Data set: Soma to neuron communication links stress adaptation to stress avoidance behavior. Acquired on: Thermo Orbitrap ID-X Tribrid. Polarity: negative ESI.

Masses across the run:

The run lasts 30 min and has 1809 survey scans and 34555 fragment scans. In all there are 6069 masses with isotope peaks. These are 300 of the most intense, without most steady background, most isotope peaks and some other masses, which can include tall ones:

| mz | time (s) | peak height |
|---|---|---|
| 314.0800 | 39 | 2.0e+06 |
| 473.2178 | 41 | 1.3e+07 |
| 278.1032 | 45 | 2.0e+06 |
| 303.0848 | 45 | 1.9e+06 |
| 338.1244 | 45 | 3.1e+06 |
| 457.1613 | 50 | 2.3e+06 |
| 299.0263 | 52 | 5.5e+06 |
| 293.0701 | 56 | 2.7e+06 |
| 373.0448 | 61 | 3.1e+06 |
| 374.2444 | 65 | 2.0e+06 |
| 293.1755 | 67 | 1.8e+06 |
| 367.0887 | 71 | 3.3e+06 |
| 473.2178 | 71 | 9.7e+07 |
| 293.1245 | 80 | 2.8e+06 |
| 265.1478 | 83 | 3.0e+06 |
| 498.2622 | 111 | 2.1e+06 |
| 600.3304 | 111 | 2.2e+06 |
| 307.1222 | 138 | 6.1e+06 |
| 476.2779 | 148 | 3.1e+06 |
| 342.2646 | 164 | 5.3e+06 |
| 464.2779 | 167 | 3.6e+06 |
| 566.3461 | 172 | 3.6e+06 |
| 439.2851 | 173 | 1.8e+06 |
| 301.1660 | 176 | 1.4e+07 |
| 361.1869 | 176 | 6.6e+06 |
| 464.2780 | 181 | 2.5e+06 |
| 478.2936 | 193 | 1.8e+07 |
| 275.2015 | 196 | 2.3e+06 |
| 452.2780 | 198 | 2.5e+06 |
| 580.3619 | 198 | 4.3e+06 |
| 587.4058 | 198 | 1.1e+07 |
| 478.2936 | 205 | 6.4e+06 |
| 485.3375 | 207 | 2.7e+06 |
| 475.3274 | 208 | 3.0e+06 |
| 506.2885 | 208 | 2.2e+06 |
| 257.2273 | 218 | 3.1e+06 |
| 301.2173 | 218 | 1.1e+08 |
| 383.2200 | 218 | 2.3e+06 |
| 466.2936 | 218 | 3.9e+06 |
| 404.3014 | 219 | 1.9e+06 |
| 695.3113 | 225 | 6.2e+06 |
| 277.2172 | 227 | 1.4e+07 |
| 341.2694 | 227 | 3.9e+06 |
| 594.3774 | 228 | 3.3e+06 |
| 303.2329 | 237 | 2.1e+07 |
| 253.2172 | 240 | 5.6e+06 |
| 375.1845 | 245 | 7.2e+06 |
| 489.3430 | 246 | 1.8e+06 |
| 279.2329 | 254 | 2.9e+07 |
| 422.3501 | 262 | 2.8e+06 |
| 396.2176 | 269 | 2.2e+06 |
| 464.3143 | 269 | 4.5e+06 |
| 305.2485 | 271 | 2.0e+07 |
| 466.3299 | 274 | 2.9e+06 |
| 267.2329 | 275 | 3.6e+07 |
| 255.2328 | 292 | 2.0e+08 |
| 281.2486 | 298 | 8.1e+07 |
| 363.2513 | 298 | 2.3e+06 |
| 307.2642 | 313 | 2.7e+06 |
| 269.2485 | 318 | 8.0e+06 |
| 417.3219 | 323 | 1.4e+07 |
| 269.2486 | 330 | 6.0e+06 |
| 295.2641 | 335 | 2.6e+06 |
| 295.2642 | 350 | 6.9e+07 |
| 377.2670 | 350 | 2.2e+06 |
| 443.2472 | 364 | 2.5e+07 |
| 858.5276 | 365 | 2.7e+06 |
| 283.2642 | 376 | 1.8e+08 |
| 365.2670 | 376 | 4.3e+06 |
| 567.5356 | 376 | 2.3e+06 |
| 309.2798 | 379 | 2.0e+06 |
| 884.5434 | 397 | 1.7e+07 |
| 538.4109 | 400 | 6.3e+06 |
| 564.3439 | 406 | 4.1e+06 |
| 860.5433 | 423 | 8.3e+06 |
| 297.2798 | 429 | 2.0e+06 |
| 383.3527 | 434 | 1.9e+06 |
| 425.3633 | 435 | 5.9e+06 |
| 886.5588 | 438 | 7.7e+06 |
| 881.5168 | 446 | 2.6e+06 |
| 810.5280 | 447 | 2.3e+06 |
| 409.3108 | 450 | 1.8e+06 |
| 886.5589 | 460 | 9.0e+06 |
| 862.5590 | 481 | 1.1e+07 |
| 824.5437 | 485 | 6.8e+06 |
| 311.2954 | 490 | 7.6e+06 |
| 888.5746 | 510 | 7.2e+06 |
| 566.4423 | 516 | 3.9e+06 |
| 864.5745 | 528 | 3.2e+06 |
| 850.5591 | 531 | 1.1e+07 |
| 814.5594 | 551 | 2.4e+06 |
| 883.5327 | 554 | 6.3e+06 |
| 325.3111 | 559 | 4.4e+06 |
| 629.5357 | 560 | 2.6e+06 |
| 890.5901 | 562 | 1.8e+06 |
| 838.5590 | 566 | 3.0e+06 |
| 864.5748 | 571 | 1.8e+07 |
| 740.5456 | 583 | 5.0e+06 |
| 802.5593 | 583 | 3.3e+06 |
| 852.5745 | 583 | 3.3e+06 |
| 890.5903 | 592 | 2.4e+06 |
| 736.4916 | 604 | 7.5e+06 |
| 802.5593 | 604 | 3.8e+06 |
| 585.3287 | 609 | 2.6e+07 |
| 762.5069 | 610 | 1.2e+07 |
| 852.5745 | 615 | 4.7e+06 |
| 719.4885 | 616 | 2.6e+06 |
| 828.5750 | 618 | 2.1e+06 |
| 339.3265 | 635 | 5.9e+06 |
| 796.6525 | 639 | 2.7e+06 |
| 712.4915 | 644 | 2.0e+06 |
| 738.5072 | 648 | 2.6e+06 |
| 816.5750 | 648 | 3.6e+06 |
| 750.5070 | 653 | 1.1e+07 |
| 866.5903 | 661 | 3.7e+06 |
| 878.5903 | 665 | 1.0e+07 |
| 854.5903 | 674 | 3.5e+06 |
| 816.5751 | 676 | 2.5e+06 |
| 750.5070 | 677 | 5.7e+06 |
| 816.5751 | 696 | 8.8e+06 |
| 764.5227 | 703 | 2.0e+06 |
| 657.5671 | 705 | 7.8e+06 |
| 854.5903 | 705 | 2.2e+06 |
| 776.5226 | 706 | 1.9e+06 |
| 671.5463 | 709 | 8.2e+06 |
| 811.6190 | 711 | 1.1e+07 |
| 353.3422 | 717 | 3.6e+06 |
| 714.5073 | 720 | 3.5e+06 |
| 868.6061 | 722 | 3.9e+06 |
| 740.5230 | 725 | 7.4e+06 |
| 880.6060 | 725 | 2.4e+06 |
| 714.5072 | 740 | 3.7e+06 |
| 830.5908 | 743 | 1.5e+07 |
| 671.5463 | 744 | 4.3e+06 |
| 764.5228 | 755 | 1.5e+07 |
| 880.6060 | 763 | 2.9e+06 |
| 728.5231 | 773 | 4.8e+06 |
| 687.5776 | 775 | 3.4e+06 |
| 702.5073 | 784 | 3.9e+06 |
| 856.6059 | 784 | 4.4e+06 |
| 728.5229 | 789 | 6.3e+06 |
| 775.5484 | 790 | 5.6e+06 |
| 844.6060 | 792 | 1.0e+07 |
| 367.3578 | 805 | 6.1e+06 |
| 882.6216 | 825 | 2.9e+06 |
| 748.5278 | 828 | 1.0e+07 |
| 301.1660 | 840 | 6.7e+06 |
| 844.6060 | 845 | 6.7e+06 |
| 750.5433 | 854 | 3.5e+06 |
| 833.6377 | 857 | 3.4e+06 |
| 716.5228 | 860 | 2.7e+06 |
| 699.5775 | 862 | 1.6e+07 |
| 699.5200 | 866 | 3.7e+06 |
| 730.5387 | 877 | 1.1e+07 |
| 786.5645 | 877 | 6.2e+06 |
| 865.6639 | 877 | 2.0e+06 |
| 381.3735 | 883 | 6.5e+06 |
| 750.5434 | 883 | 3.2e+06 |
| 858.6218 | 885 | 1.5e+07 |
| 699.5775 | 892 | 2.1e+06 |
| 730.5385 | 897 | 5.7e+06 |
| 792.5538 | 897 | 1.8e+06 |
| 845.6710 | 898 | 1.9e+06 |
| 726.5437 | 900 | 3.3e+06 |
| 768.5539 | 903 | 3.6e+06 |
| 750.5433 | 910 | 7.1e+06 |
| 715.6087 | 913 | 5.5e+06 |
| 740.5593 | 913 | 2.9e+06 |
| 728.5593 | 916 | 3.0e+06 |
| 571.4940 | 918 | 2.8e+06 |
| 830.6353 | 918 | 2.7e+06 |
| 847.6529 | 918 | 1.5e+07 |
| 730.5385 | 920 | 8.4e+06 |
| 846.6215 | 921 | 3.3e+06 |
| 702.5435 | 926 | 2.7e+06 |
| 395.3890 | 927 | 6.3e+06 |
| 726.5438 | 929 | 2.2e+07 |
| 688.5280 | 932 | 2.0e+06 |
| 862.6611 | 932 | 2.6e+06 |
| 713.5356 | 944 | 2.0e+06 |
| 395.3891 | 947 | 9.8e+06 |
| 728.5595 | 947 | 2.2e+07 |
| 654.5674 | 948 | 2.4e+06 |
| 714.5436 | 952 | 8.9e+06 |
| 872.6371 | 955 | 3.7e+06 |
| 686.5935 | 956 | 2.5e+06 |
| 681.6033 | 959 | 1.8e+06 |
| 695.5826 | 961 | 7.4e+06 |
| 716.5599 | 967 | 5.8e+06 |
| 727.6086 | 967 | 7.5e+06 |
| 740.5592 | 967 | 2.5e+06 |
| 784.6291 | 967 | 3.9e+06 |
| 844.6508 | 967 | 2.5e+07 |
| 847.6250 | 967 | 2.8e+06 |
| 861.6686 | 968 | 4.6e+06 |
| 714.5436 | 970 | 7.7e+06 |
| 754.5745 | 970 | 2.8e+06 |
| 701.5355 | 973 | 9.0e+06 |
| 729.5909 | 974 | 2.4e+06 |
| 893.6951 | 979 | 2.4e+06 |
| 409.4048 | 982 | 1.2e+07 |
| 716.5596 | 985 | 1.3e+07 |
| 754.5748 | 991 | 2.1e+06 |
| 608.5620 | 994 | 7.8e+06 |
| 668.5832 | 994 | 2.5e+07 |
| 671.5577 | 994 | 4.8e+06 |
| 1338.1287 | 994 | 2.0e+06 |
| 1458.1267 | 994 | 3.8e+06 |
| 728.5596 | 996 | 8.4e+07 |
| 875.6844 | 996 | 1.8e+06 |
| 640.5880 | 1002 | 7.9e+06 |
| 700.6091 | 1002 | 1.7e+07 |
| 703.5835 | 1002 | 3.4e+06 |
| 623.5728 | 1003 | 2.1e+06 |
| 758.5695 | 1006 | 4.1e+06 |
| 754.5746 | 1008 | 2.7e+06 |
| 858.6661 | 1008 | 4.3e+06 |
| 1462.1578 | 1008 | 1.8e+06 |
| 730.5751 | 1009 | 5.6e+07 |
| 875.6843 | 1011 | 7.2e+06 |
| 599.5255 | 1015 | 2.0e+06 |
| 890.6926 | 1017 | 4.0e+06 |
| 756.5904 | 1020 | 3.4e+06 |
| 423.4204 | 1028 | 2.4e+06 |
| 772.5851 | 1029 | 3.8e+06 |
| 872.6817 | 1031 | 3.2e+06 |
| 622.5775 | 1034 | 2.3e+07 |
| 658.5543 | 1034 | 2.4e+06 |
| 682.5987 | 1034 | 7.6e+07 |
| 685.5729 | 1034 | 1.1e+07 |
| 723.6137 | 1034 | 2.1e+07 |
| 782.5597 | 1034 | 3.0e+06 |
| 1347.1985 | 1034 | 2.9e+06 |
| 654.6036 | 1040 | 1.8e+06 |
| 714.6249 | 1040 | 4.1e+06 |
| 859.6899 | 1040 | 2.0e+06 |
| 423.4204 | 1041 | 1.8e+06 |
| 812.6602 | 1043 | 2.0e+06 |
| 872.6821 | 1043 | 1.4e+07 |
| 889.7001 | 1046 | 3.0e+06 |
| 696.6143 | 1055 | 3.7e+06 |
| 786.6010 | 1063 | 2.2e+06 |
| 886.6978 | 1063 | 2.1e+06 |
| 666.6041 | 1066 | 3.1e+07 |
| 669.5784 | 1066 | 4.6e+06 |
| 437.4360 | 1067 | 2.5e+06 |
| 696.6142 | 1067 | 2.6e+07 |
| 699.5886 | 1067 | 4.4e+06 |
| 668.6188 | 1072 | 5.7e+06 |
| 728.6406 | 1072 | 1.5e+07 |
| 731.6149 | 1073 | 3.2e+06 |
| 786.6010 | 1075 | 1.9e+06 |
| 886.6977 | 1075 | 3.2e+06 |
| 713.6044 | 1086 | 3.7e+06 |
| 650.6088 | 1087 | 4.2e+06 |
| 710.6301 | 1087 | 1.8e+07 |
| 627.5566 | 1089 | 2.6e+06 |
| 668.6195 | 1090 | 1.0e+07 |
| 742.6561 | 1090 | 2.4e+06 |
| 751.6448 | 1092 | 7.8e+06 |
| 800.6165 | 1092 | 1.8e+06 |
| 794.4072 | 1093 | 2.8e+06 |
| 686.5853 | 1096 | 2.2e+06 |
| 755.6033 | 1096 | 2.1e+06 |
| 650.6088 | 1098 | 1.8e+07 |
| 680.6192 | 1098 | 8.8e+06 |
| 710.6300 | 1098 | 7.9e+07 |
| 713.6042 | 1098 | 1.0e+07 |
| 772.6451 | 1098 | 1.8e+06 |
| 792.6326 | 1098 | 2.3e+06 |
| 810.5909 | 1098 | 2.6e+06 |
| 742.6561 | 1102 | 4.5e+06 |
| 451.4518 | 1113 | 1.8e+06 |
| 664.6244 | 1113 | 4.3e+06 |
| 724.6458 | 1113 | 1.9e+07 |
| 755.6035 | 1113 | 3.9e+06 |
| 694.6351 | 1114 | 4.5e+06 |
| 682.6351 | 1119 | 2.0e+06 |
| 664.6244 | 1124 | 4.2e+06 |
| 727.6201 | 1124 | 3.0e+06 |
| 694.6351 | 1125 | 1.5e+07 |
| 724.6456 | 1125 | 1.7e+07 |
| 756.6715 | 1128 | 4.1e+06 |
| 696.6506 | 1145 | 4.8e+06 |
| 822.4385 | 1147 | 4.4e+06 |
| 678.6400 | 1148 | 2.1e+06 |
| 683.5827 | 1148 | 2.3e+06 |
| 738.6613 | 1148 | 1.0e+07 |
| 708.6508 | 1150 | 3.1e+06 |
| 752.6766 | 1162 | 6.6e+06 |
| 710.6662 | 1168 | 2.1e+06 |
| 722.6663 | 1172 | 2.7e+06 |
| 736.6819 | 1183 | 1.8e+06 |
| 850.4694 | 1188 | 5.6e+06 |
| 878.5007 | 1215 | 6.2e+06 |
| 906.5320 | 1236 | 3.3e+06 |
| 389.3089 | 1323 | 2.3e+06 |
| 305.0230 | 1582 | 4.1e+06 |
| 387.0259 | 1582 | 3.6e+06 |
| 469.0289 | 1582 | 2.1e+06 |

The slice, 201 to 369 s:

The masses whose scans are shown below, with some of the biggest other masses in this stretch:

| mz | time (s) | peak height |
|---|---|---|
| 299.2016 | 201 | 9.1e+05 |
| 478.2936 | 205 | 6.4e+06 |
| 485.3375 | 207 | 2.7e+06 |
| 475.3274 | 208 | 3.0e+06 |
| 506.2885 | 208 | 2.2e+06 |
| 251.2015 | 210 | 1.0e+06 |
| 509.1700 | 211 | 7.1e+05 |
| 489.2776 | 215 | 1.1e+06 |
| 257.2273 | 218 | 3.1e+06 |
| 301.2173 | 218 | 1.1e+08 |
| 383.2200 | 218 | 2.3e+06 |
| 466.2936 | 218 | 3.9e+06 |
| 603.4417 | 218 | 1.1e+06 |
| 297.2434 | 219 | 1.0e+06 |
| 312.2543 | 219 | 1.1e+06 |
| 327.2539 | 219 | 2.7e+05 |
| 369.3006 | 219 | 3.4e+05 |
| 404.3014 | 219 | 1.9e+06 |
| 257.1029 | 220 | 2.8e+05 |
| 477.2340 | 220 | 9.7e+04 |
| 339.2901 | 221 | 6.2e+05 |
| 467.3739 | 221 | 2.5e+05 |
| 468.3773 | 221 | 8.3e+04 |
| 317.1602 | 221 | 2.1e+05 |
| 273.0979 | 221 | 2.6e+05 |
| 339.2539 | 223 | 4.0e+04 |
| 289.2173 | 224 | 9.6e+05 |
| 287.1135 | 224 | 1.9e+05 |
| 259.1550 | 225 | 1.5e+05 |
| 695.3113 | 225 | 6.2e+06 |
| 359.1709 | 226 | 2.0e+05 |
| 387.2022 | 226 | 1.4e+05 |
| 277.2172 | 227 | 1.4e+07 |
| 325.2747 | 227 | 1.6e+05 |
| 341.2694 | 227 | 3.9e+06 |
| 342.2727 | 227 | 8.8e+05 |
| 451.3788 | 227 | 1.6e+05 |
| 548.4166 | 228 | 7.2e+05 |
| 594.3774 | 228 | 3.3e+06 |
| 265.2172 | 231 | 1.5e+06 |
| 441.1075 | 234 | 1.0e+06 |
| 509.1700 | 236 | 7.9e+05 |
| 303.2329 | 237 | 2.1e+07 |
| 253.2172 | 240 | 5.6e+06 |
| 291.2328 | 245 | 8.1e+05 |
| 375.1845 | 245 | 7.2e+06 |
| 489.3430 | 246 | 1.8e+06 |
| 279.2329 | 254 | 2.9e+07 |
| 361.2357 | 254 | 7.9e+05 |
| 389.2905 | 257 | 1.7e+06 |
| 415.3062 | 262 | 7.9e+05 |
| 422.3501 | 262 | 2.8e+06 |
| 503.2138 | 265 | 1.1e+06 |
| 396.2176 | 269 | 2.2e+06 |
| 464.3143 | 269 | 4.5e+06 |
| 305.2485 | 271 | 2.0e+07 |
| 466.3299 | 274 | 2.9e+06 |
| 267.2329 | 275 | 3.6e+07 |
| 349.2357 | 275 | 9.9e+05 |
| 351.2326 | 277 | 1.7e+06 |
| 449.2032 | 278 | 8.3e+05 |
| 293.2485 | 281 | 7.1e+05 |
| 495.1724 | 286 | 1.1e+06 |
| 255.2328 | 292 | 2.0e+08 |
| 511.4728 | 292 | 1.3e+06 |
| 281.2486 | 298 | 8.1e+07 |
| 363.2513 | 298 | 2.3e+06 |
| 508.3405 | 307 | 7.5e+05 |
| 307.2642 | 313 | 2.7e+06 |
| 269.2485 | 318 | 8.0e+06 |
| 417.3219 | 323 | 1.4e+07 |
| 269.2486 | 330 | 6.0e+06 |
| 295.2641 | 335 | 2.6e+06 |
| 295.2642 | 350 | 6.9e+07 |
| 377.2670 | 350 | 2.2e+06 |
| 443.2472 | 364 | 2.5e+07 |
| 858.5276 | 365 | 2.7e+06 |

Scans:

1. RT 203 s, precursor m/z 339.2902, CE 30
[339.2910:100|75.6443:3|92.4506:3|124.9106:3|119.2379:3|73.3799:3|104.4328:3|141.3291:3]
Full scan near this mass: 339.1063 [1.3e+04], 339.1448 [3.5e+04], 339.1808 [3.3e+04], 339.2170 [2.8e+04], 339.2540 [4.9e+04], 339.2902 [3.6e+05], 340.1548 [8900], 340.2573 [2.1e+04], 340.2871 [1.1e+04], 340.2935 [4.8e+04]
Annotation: Best ion formula, uncertain: C21H39O3-. A better scan would help confirm this.

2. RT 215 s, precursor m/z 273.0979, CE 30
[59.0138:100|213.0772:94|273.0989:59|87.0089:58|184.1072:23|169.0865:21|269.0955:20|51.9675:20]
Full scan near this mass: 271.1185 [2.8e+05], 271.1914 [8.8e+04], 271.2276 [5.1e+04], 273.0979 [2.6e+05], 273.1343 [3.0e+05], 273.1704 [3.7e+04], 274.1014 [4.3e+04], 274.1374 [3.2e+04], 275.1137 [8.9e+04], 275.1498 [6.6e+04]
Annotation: Composition C12H17O7-; not identified further.
Peak formulas, by exact mass:
- 273.0989 precursor
- 213.0772 C10H13O5- (C2H4O2 lost)
- 169.0865 C9H13O3- (C3H4O4 lost)
- 87.0089 C3H3O3- (C9H14O4 lost)
- 59.0138 C2H3O2-

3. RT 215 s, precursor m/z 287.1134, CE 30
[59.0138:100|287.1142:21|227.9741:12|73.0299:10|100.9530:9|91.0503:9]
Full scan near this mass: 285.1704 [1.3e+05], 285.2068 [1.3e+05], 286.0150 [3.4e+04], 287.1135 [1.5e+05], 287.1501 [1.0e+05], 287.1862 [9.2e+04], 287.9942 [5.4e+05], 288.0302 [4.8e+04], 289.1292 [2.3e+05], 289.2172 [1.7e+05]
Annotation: Best ion formula, uncertain: C13H19O7-. The spectrum may be mixed.
Peak formulas, by exact mass:
- 287.1142 precursor
- 73.0299 C3H5O2-
- 59.0138 C2H3O2-

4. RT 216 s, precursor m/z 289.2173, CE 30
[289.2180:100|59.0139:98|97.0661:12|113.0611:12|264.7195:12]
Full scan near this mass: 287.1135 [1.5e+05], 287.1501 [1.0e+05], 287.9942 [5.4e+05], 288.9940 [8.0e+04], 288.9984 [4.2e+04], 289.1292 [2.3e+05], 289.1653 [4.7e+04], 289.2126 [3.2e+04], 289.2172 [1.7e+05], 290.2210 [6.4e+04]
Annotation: Best ion formula, uncertain: C19H29O2-. The spectrum may be mixed.
Peak formulas, by exact mass:
- 289.2180 precursor
- 113.0611 C6H9O2- (C13H20 lost)
- 97.0661 C6H9O- (C13H20O lost)
- 59.0139 C2H3O2-

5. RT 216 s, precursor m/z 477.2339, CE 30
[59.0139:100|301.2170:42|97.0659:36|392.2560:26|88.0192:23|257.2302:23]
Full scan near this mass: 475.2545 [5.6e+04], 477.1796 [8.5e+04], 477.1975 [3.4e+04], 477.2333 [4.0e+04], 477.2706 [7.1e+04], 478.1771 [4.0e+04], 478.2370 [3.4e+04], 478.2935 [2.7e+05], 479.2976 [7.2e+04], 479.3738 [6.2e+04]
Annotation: Unassigned. The spectrum may be mixed.

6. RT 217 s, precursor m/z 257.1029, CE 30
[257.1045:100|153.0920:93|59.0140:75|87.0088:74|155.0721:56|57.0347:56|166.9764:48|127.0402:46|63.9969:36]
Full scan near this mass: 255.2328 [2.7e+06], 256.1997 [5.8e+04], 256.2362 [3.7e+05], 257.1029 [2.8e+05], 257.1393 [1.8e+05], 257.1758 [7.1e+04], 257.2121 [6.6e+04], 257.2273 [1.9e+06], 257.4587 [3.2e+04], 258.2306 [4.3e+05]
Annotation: Composition C12H17O6-; not identified further.
Peak formulas, by exact mass:
- 257.1045 precursor
- 155.0721 C8H11O3- (C4H6O3 lost)
- 153.0920 C9H13O2- (C3H4O4 lost)
- 127.0402 C6H7O3- (C6H10O3 lost)
- 87.0088 C3H3O3- (C9H14O3 lost)
- 59.0140 C2H3O2- (C10H14O4 lost)
- 57.0347 C3H5O-

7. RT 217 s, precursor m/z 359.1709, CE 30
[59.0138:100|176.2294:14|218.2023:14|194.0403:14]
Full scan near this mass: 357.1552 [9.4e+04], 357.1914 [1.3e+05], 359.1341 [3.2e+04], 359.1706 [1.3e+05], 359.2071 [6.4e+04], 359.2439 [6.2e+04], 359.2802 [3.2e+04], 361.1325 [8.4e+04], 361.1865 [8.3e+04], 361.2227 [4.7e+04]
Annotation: Best ion formula, uncertain: C17H27O8-. The spectrum may be mixed.
Peak formulas, by exact mass:
- 59.0138 C2H3O2-

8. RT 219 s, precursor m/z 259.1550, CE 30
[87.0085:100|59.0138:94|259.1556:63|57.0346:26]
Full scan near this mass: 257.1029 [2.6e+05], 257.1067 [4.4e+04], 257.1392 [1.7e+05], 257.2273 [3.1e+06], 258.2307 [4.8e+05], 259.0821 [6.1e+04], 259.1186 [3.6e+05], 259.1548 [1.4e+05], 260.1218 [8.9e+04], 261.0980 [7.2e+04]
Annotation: Composition C13H23O5-; not identified further.
Peak formulas, by exact mass:
- 259.1556 precursor
- 87.0085 C3H3O3- (C10H20O2 lost)
- 59.0138 C2H3O2-
- 57.0346 C3H5O-

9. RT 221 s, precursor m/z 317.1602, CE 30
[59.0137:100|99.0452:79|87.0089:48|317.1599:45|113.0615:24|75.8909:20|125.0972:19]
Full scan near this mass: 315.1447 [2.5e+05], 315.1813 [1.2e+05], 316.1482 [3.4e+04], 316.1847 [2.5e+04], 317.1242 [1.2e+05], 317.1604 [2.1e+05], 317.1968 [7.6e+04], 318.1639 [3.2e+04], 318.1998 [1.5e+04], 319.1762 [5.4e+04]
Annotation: Composition C15H25O7-; not identified further.
Peak formulas, by exact mass:
- 317.1599 precursor
- 125.0972 C8H13O- (C7H12O6 lost)
- 113.0615 C6H9O2-
- 99.0452 C5H7O2-
- 87.0089 C3H3O3-
- 59.0137 C2H3O2-

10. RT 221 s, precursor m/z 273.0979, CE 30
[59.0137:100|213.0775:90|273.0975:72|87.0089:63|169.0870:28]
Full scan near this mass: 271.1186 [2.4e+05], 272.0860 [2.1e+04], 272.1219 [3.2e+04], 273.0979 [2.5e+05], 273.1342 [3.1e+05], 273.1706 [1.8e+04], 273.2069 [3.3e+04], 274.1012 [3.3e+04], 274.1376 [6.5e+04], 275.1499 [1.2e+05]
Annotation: Composition C12H17O7-; not identified further.
Peak formulas, by exact mass:
- 273.0975 precursor
- 213.0775 C10H13O5- (C2H4O2 lost)
- 169.0870 C9H13O3- (C3H4O4 lost)
- 87.0089 C3H3O3- (C9H14O4 lost)
- 59.0137 C2H3O2-

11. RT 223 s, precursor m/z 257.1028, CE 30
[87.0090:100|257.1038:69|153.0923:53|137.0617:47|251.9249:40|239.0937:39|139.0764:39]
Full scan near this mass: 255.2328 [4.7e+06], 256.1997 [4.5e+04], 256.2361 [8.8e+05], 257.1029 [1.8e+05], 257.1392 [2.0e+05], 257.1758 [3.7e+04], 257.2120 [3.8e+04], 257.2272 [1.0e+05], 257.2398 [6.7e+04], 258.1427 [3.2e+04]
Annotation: Composition C12H17O6-; not identified further.
Peak formulas, by exact mass:
- 257.1038 precursor
- 153.0923 C9H13O2- (C3H4O4 lost)
- 139.0764 C8H11O2- (C4H6O4 lost)
- 137.0617 C8H9O2- (C4H8O4 lost)
- 87.0090 C3H3O3- (C9H14O3 lost)

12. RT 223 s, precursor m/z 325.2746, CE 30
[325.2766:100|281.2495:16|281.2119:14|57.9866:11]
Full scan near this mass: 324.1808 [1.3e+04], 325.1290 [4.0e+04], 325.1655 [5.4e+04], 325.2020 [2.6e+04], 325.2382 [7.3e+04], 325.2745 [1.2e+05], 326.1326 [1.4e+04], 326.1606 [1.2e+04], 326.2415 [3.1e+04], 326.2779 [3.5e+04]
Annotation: Composition C20H37O3-; not identified further.
Peak formulas, by exact mass:
- 325.2766 precursor
- 281.2495 C18H33O2- (C2H4O lost)
- 281.2119 C17H29O3- (C3H8 lost)

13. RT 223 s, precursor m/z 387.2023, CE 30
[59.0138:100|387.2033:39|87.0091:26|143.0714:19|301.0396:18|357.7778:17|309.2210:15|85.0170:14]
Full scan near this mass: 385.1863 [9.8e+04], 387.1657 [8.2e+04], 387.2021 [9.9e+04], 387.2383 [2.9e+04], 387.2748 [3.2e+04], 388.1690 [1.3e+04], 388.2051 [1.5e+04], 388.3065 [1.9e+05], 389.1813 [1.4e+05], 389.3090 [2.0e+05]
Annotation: Composition C19H31O8-; not identified further.
Peak formulas, by exact mass:
- 387.2033 precursor
- 143.0714 C7H11O3-
- 87.0091 C3H3O3-
- 59.0138 C2H3O2-

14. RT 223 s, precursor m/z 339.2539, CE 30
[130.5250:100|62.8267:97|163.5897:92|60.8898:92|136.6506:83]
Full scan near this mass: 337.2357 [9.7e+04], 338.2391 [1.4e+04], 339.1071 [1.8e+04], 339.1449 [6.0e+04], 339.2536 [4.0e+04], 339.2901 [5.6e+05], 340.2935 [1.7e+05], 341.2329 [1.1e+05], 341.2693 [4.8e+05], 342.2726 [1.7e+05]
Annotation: Composition C20H35O4-; not identified further. A better scan would help confirm this. The spectrum may be mixed.

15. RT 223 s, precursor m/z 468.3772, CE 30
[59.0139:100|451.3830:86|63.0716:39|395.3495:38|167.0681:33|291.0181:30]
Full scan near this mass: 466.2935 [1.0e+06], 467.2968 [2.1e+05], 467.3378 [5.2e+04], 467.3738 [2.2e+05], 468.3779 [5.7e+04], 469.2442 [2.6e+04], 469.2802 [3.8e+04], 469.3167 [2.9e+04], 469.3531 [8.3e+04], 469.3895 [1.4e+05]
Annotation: Best ion formula, uncertain: C28H51O5-. What was isolated is the M+1 isotope of that ion.

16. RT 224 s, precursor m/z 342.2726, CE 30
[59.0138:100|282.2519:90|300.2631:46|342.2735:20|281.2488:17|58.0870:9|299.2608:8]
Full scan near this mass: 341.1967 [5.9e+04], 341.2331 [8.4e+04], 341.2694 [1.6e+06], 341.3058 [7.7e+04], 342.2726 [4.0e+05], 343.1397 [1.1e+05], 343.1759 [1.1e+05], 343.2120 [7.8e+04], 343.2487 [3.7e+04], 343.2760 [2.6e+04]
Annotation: Composition C20H37O4-; not identified further. What was isolated is the M+1 isotope of that ion.

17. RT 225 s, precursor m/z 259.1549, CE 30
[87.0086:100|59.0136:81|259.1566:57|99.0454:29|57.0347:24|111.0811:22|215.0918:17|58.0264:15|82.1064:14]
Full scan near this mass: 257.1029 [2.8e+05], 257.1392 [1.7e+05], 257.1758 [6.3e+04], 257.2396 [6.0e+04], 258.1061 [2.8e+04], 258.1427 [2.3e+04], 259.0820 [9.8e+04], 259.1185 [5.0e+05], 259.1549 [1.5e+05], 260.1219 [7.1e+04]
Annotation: Composition C13H23O5-; not identified further.
Peak formulas, by exact mass:
- 259.1566 precursor
- 215.0918 C10H15O5- (C3H8 lost)
- 111.0811 C7H11O- (C6H12O4 lost)
- 99.0454 C5H7O2- (C8H16O3 lost)
- 87.0086 C3H3O3- (C10H20O2 lost)
- 59.0136 C2H3O2-
- 57.0347 C3H5O-

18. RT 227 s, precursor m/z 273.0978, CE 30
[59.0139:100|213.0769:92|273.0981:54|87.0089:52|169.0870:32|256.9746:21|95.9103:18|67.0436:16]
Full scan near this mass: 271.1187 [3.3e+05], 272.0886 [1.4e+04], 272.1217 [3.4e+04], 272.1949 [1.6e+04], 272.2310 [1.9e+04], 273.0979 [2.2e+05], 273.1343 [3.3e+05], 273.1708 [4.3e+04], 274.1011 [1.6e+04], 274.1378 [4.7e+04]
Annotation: Composition C12H17O7-; not identified further.
Peak formulas, by exact mass:
- 273.0981 precursor
- 213.0769 C10H13O5- (C2H4O2 lost)
- 169.0870 C9H13O3- (C3H4O4 lost)
- 87.0089 C3H3O3- (C9H14O4 lost)
- 59.0139 C2H3O2-

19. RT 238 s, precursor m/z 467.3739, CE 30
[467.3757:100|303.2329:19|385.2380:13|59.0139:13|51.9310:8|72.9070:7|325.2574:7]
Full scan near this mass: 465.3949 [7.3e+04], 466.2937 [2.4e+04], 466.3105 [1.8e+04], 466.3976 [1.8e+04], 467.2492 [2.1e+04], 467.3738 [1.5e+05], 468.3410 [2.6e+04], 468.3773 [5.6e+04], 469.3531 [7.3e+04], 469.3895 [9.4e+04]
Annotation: Best ion formula, uncertain: C28H51O5-. A better scan would help confirm this.

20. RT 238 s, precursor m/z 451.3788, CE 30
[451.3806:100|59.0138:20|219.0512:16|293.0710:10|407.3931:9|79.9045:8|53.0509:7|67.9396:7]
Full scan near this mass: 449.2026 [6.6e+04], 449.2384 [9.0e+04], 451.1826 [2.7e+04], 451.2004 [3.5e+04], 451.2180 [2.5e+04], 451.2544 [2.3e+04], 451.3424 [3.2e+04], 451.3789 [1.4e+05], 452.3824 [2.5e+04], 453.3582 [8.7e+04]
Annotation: Composition C28H51O4-; not identified further. A better scan would help confirm this. The spectrum may be mixed.

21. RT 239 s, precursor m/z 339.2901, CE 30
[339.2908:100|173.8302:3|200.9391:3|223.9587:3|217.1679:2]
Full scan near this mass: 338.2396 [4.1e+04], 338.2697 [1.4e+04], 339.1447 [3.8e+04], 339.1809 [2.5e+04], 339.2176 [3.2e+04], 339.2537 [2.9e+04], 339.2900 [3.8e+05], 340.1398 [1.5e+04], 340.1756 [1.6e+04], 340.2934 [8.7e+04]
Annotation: Best ion formula, uncertain: C21H39O3-.

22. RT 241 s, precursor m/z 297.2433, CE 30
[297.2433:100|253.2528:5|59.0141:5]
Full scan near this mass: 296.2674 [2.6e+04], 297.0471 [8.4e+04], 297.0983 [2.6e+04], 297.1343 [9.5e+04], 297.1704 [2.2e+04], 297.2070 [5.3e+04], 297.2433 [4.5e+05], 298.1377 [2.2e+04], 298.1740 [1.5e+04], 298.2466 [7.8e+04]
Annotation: Composition C18H33O3-; not identified further. A better scan would help confirm this.
Peak formulas, by exact mass:
- 297.2433 precursor
- 253.2528 C17H33O- (CO2 lost)
- 59.0141 C2H3O2-
Candidates for C18H34O3 [M-H]-, with the chance of each:
- 3-pentadecyloxirane-2-carboxylic acid, CCCCCCCCCCCCCCCC1OC1C(=O)O (0.24)
- none of these (0.76)

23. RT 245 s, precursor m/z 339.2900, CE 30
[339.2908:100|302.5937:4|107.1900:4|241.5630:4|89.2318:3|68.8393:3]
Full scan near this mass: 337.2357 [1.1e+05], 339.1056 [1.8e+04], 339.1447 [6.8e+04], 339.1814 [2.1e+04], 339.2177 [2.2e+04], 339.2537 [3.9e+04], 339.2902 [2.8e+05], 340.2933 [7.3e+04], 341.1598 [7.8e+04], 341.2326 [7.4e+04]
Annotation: Best ion formula, uncertain: C21H39O3-. A better scan would help confirm this.

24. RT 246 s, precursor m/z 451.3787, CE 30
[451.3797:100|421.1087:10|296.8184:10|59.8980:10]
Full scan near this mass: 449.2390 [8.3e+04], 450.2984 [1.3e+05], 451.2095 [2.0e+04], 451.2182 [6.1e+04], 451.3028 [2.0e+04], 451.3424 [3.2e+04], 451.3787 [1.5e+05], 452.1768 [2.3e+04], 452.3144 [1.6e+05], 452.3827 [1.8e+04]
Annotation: Composition C28H51O4-; not identified further. A better scan would help confirm this. The spectrum may be mixed.

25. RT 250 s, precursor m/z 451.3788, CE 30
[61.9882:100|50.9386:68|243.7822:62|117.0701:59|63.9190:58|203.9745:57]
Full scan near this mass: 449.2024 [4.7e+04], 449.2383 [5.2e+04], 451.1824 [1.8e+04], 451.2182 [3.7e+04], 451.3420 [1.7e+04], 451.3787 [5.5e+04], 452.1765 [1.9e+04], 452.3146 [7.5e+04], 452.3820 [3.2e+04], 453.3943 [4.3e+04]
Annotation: Composition C28H51O4-; not identified further. A better scan would help confirm this. Much of the strong signal is not assigned to this ion. The spectrum may be mixed.

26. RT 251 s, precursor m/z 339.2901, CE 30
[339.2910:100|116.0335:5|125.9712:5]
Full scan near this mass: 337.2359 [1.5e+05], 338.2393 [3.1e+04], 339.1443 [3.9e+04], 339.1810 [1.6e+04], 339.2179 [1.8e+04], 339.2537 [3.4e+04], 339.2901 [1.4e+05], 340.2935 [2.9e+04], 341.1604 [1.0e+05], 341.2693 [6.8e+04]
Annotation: Composition C21H39O3-; not identified further. A better scan would help confirm this.

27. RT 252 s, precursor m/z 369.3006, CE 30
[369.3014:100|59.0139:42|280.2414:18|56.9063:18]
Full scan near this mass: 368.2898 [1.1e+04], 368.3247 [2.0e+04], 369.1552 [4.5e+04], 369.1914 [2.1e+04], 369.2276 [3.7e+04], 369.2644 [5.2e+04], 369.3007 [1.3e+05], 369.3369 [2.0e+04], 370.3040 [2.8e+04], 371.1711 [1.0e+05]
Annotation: Ion C22H41O4-, likely [M-H]- of C22H42O4; structure open. The spectrum may be mixed.
Peak formulas, by exact mass:
- 369.3014 precursor
- 59.0139 C2H3O2-

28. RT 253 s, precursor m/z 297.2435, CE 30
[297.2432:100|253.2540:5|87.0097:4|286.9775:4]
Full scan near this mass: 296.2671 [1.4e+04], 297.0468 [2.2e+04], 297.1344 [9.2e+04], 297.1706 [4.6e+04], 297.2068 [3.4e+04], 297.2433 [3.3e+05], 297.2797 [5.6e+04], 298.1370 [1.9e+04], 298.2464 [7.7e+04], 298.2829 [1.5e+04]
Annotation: Best ion formula, uncertain: C18H33O3-.
Peak formulas, by exact mass:
- 297.2432 precursor
- 253.2540 C17H33O- (CO2 lost)
- 87.0097 C3H3O3-
Candidates for C18H34O3 [M-H]-, with the chance of each:
- 10-Oxooctadecanoic acid, CCCCCCCCC(=O)CCCCCCCCC(=O)O (0.23)
- none of these (0.77)

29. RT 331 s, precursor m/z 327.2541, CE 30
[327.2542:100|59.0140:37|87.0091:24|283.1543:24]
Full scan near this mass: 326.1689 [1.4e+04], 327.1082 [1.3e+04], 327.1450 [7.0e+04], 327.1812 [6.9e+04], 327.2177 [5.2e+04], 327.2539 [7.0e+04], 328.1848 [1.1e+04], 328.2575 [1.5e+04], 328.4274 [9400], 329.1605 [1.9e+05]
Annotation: Best ion formula, uncertain: C19H35O4-. A better scan would help confirm this. The spectrum may be mixed.
Peak formulas, by exact mass:
- 327.2542 precursor
- 87.0091 C3H3O3-
- 59.0140 C2H3O2-

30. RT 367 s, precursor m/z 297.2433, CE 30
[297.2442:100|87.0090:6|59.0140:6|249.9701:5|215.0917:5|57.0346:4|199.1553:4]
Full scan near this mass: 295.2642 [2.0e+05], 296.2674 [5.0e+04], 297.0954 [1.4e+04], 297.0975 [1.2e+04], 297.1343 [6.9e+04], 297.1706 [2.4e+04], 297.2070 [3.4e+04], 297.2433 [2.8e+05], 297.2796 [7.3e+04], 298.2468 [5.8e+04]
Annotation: Best ion formula, uncertain: C18H33O3-.
Peak formulas, by exact mass:
- 297.2442 precursor
- 87.0090 C3H3O3-
- 59.0140 C2H3O2-
- 57.0346 C3H5O-

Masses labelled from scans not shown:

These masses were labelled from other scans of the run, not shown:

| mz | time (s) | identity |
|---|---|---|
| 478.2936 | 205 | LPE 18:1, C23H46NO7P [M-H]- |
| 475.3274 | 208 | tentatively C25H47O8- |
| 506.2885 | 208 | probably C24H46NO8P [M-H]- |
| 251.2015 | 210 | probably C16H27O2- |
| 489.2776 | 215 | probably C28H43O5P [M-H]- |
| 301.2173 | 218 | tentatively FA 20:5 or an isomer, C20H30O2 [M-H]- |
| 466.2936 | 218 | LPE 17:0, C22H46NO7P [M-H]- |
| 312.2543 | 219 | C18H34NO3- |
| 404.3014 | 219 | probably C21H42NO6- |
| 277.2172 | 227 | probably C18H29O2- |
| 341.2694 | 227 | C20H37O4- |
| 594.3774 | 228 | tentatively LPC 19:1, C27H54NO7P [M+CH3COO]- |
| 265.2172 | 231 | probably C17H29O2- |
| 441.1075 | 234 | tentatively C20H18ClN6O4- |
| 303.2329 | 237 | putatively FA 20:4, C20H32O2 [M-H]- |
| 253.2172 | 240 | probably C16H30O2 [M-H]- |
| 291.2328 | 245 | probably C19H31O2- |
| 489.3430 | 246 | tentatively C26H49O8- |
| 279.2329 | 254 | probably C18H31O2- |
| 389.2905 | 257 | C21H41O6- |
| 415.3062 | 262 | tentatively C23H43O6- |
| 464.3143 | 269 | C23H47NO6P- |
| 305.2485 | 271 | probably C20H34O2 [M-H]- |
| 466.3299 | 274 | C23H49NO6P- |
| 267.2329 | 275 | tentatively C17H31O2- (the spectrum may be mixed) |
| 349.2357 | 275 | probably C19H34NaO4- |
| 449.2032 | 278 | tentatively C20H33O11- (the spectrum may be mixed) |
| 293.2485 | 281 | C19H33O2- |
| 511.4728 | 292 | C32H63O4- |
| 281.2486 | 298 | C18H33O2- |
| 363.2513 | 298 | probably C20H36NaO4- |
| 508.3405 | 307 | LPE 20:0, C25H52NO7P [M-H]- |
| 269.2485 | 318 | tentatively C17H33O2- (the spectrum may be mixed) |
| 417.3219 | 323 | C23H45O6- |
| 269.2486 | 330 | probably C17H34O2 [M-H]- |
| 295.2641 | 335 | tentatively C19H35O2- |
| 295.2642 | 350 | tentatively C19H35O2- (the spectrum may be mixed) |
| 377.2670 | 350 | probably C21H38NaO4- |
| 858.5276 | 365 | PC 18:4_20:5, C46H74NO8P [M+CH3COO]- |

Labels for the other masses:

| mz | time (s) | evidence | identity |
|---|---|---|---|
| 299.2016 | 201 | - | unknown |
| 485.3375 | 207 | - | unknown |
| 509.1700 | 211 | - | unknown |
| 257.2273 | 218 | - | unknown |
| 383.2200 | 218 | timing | probably [M-H+CH3COONa]- of the molecule that gives 301.2173 (tentatively FA 20:5 or an isomer) |
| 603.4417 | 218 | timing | probably [2M-H]- of the molecule that gives 301.2173 (tentatively FA 20:5 or an isomer) |
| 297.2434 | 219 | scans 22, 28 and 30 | probably C18H33O3- |
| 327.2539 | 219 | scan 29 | tentatively C19H35O4- (the spectrum may be mixed) |
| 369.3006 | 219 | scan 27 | probably C22H42O4 [M-H]- (the spectrum may be mixed) |
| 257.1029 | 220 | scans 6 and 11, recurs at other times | C12H17O6- (perhaps background, or a peak's tail) |
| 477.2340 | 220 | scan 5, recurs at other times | unknown (perhaps background, or a peak's tail) |
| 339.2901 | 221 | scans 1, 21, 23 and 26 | tentatively C21H39O3- |
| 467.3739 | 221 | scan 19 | tentatively C28H51O5- |
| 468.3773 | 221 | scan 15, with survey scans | probably an isotope peak of 467.3739 |
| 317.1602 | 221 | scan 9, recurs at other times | C15H25O7- (perhaps background, or a peak's tail) |
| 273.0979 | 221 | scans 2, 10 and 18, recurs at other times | C12H17O7- (perhaps background, or a peak's tail) |
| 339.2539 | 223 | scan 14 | probably C20H35O4- (the spectrum may be mixed) |
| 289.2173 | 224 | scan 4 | tentatively C19H29O2- (the spectrum may be mixed) |
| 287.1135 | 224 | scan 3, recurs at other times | tentatively C13H19O7- (the spectrum may be mixed) (perhaps background, or a peak's tail) |
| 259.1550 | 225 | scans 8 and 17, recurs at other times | C13H23O5- (perhaps background, or a peak's tail) |
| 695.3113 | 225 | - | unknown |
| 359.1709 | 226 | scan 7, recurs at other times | tentatively C17H27O8- (the spectrum may be mixed) (perhaps background, or a peak's tail) |
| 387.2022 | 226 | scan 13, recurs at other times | C19H31O8- (perhaps background, or a peak's tail) |
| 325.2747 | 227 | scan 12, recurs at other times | C20H37O3- (perhaps background, or a peak's tail) |
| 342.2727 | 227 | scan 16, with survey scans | probably an isotope peak of 341.2694 |
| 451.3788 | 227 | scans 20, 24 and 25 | probably C28H51O4- (the spectrum may be mixed) |
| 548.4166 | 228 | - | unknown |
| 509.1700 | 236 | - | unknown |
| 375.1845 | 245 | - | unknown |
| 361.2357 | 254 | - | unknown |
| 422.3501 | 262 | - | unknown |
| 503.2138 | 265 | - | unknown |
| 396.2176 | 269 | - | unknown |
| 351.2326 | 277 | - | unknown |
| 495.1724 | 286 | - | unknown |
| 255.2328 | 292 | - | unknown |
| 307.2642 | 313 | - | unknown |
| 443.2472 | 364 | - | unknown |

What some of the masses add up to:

- At 218 s, 3 masses probably come from one molecule, tentatively FA 20:5 or an isomer (C20H30O2): 301.2173 [M-H]-, 383.2200 [M-H+CH3COONa]- and 603.4417 [2M-H]-.